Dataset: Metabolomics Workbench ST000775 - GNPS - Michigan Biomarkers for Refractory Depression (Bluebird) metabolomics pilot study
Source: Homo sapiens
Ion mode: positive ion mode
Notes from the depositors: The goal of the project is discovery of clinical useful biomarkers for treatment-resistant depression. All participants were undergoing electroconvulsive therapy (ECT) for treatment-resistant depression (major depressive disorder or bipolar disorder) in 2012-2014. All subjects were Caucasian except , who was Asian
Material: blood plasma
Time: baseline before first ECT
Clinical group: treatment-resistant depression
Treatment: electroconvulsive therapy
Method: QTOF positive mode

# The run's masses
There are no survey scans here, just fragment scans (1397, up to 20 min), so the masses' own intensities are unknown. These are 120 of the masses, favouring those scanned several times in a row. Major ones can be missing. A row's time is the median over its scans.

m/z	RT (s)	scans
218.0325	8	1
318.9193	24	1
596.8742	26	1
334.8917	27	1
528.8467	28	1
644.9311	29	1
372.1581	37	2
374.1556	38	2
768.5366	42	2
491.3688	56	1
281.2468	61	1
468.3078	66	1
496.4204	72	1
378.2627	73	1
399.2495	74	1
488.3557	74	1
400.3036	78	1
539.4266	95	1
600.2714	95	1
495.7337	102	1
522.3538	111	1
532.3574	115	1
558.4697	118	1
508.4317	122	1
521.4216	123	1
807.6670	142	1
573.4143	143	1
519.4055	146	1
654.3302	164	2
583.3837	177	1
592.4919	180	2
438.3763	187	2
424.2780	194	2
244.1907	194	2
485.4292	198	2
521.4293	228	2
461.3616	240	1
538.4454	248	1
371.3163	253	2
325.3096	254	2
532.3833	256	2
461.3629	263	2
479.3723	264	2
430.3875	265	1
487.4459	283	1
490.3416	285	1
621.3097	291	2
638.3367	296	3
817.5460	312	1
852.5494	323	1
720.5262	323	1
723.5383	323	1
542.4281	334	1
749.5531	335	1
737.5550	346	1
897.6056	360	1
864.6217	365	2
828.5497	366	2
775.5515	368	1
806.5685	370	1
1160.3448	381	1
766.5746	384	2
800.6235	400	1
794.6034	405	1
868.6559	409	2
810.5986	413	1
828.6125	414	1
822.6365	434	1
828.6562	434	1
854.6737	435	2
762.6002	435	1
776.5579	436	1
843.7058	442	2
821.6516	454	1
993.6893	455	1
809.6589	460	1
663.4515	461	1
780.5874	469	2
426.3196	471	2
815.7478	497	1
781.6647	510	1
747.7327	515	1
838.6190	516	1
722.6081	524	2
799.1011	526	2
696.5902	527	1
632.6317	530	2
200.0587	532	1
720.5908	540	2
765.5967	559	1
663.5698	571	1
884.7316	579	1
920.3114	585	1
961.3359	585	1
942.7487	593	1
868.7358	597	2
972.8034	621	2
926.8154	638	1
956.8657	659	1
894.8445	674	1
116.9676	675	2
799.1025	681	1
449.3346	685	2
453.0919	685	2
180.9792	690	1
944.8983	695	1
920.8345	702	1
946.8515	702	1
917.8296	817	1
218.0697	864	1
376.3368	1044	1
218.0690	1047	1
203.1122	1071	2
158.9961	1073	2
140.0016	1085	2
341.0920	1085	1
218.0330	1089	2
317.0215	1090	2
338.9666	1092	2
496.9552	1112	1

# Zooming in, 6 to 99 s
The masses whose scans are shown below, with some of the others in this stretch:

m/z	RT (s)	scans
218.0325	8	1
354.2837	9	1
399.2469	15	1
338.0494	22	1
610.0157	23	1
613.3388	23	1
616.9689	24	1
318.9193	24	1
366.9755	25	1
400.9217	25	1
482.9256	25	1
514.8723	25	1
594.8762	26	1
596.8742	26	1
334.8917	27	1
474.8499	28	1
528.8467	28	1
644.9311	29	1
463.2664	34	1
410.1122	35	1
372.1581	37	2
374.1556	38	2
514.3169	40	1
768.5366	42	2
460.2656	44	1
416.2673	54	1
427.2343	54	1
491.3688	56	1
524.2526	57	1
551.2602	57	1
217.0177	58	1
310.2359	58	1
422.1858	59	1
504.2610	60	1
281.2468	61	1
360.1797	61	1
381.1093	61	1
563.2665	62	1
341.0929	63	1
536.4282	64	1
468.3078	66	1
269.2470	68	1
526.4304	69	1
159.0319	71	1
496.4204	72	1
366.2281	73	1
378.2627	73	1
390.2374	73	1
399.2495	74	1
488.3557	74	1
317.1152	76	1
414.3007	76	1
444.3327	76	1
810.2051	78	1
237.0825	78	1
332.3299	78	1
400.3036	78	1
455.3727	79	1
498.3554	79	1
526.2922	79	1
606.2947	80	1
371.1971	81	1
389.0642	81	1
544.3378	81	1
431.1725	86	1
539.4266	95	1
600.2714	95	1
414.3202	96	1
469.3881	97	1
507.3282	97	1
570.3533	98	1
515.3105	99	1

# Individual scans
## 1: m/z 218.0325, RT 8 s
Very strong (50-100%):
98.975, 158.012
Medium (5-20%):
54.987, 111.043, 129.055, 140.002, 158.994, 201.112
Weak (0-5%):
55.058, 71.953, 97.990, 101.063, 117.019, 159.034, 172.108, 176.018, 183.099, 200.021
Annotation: Reads as calcium adduct ion (CaC6H12NO5+).

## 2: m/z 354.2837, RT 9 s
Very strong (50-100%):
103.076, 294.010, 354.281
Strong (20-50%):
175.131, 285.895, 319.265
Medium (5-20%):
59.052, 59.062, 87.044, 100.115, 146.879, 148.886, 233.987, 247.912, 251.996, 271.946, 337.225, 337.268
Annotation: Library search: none. No confident formula. By mass alone: 103.076 C5H11O2+, 87.044 C4H7O2+.

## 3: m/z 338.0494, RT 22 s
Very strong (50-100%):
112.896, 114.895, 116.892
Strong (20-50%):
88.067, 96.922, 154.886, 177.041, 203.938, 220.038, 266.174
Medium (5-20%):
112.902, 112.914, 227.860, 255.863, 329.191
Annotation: Likely inorganic or metal-containing ion.

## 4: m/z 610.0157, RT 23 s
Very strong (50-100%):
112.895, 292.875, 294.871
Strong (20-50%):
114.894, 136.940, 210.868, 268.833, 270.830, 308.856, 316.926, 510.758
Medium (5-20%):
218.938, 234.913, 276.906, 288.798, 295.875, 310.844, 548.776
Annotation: Likely inorganic or metal-containing ion.

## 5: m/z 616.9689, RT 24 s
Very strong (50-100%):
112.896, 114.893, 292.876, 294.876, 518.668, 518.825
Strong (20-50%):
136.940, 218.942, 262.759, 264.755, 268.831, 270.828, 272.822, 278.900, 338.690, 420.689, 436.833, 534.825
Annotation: Likely inorganic or metal-containing ion.

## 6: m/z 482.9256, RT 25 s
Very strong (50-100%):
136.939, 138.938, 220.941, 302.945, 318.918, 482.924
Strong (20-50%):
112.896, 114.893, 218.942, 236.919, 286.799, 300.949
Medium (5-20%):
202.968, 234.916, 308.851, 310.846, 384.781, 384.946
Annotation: Likely inorganic or metal-containing ion.

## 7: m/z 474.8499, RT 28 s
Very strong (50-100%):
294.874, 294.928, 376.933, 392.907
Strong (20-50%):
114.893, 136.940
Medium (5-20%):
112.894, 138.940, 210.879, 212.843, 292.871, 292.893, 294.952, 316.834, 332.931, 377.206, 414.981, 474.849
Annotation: Likely inorganic or metal-containing ion.

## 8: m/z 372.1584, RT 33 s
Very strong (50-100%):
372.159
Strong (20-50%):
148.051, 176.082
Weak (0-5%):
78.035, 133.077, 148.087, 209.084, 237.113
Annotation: C19H22ClN5O, seen as [M+H]+. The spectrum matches Trazodone, O=c1n(CCCN2CCN(c3cccc(Cl)c3)CC2)nc2ccccn12 (MSI level 2).
Peak assignments:
372.159 precursor
237.113 C14H13N4+
209.084 C11H14ClN2+ (piece *CN1CCN(c2cccc(Cl)c2)CC1)
176.082 C9H10N3O+ (piece *CCCn1nc2ccccn2c1=O)
148.087 C8H10N3+
148.051 C7H6N3O+ (piece *Cn1nc2ccccn2c1=O)
133.077 C8H9N2+
78.035 C5H4N+

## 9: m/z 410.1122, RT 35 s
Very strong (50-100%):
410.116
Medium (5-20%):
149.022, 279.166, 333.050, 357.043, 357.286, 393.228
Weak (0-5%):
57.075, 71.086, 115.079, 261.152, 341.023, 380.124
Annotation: Comes out with scan 8, and together they fit one molecule, C19H22ClN5O, as [M+H]+ there and [M+K]+ here. So this ion is probably C19H22ClKN5O+.

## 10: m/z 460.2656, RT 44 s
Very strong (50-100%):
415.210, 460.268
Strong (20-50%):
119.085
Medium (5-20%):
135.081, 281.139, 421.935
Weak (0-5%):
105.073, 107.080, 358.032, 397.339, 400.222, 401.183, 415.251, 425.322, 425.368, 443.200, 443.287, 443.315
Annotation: Best ion formula, uncertain: C26H38NO6+.
Peak assignments:
460.268 precursor
415.251 C25H35O5+ (CH3NO lost)
415.210 C24H31O6+ (C2H7N lost)
281.139 C15H21O5+
135.081 C9H11O+
119.085 C9H11+

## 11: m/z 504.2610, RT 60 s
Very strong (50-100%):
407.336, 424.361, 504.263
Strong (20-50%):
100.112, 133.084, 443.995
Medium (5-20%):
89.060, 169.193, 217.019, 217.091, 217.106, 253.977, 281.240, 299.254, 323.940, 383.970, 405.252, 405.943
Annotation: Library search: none. No confident formula. By mass alone: 100.112 C6H14N+, 89.060 C4H9O2+.

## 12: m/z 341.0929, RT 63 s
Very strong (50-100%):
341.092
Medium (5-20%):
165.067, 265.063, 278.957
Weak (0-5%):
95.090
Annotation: Best ion formula, uncertain: C19H18O4P+.

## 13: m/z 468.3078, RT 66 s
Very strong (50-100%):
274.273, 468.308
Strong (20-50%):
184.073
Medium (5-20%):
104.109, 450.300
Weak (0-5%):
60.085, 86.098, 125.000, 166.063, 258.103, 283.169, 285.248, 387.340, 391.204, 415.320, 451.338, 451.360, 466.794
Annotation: The ion is C22H47NO7P+. A better scan would help confirm this.

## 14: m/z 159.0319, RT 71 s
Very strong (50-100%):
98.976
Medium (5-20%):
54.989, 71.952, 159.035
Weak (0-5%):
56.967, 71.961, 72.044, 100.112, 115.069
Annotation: Likely inorganic or metal-containing ion.

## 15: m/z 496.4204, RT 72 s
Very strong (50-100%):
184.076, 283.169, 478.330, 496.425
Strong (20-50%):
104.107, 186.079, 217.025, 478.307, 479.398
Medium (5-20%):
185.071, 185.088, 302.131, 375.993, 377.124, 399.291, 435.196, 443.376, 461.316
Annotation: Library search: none. No confident formula. Losses from the precursor: NH3 to 479.398. By mass alone: 104.107 C5H14NO+. Commonly read as 104.107 (choline), though other structures fit.

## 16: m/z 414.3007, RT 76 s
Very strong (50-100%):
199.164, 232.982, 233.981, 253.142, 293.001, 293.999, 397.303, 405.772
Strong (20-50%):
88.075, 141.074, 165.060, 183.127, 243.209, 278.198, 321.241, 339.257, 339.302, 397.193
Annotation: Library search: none. No confident formula. By mass alone: 88.075 C4H10NO+.

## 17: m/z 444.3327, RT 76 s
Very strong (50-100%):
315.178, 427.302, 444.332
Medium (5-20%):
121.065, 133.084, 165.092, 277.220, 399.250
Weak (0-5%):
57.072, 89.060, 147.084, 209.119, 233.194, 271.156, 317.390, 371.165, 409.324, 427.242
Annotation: Best ion formula, uncertain: C24H46NO6+. A better scan would help confirm this.

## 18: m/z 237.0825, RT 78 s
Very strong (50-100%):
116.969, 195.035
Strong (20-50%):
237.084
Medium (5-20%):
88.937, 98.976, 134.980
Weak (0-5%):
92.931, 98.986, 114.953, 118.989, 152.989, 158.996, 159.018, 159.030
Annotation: Likely inorganic or metal-containing ion.

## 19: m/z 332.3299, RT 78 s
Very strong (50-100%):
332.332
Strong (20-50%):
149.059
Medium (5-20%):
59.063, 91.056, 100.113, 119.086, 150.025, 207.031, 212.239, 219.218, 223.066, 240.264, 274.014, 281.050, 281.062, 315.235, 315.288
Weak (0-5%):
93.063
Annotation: The ion is C23H42N+. A better scan would help confirm this.

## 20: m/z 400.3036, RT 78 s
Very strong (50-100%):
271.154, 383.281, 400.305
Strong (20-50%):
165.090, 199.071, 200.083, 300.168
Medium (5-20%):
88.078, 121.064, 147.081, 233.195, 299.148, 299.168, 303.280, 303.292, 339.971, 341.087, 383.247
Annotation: [M+NH4]+ of C22H38O5; best candidate, uncertain: Triton X-45(n=4), CC(C)(C)CC(C)(C)c1ccc(OCCOCCOCCOCCO)cc1.
Chance of each structure for C22H38O5 [M+NH4]+:
Triton X-45(n=4), CC(C)(C)CC(C)(C)c1ccc(OCCOCCOCCOCCO)cc1 58%
not listed 42%
Peak assignments:
400.305 precursor
383.281 C22H39O5+ (NH3 lost)
303.292 C18H39O3+ (C4H3NO2 lost)
271.154 C14H23O5+
147.081 C10H11O+

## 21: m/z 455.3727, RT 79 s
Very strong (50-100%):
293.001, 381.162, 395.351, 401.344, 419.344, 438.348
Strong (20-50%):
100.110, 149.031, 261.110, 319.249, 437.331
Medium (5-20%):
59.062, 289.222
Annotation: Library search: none. No confident formula. Losses from the precursor: NH3 to 438.348, 3 H2O to 401.344.

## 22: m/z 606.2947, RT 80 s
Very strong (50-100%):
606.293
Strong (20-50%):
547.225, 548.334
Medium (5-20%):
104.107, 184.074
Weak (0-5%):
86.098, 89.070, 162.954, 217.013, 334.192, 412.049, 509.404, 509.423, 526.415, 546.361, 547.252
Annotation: Best ion formula, uncertain: C30H50KNO7P+. Another ion of the same compound would help confirm this.
Peak assignments:
606.293 precursor
547.225 C27H41KO7P+ (C3H9N lost)
104.107 C5H14NO+

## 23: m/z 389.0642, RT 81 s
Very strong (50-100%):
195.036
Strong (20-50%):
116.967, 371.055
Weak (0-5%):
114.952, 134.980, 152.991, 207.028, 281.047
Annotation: The ion at 195.036 would be the monomer if this is a proton-bound dimer. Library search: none. No confident formula. Losses from the precursor: H2O to 371.055.

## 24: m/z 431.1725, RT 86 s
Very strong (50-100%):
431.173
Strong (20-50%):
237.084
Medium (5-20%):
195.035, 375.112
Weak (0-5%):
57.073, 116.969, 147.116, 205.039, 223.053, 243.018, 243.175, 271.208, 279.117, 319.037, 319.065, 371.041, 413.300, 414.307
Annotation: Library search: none. No confident formula. Losses from the precursor: C4H8 to 375.112. By mass alone: 147.116 C11H15+.

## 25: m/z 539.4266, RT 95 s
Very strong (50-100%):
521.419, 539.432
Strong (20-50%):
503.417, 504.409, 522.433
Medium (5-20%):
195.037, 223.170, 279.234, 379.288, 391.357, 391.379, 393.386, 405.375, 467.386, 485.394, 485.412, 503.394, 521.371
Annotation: Best ion formula, uncertain: C32H59O6+. A better scan would help confirm this.
Peak assignments:
539.432 precursor
521.419 C32H57O5+ (H2O lost)
405.375 C27H49O2+
391.357 C26H47O2+
279.234 C18H31O2+
223.170 C14H23O2+

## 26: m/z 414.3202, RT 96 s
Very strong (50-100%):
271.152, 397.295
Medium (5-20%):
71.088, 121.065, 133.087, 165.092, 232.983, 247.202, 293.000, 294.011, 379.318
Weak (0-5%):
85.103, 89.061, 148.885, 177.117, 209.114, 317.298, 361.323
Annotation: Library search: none. No confident formula. Losses from the precursor: NH3 to 397.295. By mass alone: 133.087 C6H13O3+.

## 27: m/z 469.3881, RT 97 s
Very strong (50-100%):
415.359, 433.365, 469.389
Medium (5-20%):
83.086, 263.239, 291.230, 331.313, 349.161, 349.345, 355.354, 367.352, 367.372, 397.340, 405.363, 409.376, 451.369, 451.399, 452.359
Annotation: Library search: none. No confident formula. Losses from the precursor: 3 H2O to 415.359. By mass alone: 83.086 C6H11+.

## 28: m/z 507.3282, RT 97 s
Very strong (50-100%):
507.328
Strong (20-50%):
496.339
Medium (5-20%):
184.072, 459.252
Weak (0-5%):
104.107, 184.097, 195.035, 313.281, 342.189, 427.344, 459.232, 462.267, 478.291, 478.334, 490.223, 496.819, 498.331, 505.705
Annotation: Best ion formula, uncertain: C27H48NaO7+. Another ion of the same compound would help confirm this.

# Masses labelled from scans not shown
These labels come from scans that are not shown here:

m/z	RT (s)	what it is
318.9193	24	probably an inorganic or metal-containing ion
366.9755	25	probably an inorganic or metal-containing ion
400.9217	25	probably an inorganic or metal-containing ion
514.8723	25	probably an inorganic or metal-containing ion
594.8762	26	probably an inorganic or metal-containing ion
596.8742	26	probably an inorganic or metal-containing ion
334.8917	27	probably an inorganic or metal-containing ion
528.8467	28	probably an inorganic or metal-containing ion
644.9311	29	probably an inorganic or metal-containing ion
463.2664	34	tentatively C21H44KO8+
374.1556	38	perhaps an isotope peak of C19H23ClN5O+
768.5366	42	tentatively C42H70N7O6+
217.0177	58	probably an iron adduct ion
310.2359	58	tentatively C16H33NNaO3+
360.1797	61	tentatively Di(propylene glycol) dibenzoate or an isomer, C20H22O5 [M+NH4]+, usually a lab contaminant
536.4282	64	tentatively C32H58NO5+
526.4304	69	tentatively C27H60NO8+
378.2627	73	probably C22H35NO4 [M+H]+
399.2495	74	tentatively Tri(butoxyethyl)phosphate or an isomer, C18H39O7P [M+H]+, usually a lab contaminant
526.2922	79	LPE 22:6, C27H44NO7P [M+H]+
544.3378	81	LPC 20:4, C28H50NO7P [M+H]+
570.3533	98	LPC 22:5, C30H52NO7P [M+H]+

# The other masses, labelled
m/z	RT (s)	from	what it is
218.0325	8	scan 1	probably a calcium adduct ion
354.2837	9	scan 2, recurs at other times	unlabelled (perhaps background, or a peak's tail)
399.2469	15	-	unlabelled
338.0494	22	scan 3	probably an inorganic or metal-containing ion
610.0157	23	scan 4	probably an inorganic or metal-containing ion
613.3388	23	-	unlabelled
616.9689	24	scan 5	probably an inorganic or metal-containing ion
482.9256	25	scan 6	probably an inorganic or metal-containing ion
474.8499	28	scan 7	probably an inorganic or metal-containing ion
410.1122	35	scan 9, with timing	probably [M+K]+ of the molecule that gives 372.1581 (putatively Trazodone)
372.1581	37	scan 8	putatively Trazodone, C19H22ClN5O [M+H]+
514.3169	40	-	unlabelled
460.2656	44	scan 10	tentatively C26H38NO6+
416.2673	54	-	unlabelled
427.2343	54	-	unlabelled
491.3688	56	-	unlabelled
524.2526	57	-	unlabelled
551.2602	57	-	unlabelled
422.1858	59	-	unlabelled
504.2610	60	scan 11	unlabelled
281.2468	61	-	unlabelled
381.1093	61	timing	probably [M+K]+ of the molecule that gives 360.1797 (tentatively Di(propylene glycol) dibenzoate or an isomer), usually a lab contaminant
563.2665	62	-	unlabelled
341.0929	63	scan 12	tentatively C19H18O4P+
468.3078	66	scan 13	probably C22H47NO7P+
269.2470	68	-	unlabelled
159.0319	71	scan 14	probably an inorganic or metal-containing ion
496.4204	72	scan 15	unlabelled
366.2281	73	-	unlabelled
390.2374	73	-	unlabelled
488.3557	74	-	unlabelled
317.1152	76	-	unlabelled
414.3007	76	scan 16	unlabelled
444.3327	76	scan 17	tentatively C24H46NO6+
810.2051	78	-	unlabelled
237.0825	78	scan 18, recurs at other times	probably an inorganic or metal-containing ion (perhaps background, or a peak's tail)
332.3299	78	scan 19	probably C23H42N+
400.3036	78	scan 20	tentatively Triton X-45(n=4), C22H38O5 [M+NH4]+, usually a lab contaminant
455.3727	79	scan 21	unlabelled
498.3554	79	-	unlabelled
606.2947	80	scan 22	tentatively C30H50KNO7P+
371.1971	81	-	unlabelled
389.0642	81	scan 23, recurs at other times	unlabelled (perhaps background, or a peak's tail)
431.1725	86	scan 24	unlabelled
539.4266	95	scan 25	tentatively C32H59O6+
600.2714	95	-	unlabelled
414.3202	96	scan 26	unlabelled
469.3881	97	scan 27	unlabelled
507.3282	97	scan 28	tentatively C27H48NaO7+
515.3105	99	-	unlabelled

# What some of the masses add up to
- At 37 s, 2 masses probably come from one molecule, putatively Trazodone (C19H22ClN5O): 372.1581 [M+H]+ and 410.1122 [M+K]+.
- At 61 s, 2 masses probably come from one molecule, tentatively Di(propylene glycol) dibenzoate or an isomer (C20H22O5), usually a lab contaminant: 360.1797 [M+NH4]+ and 381.1093 [M+K]+.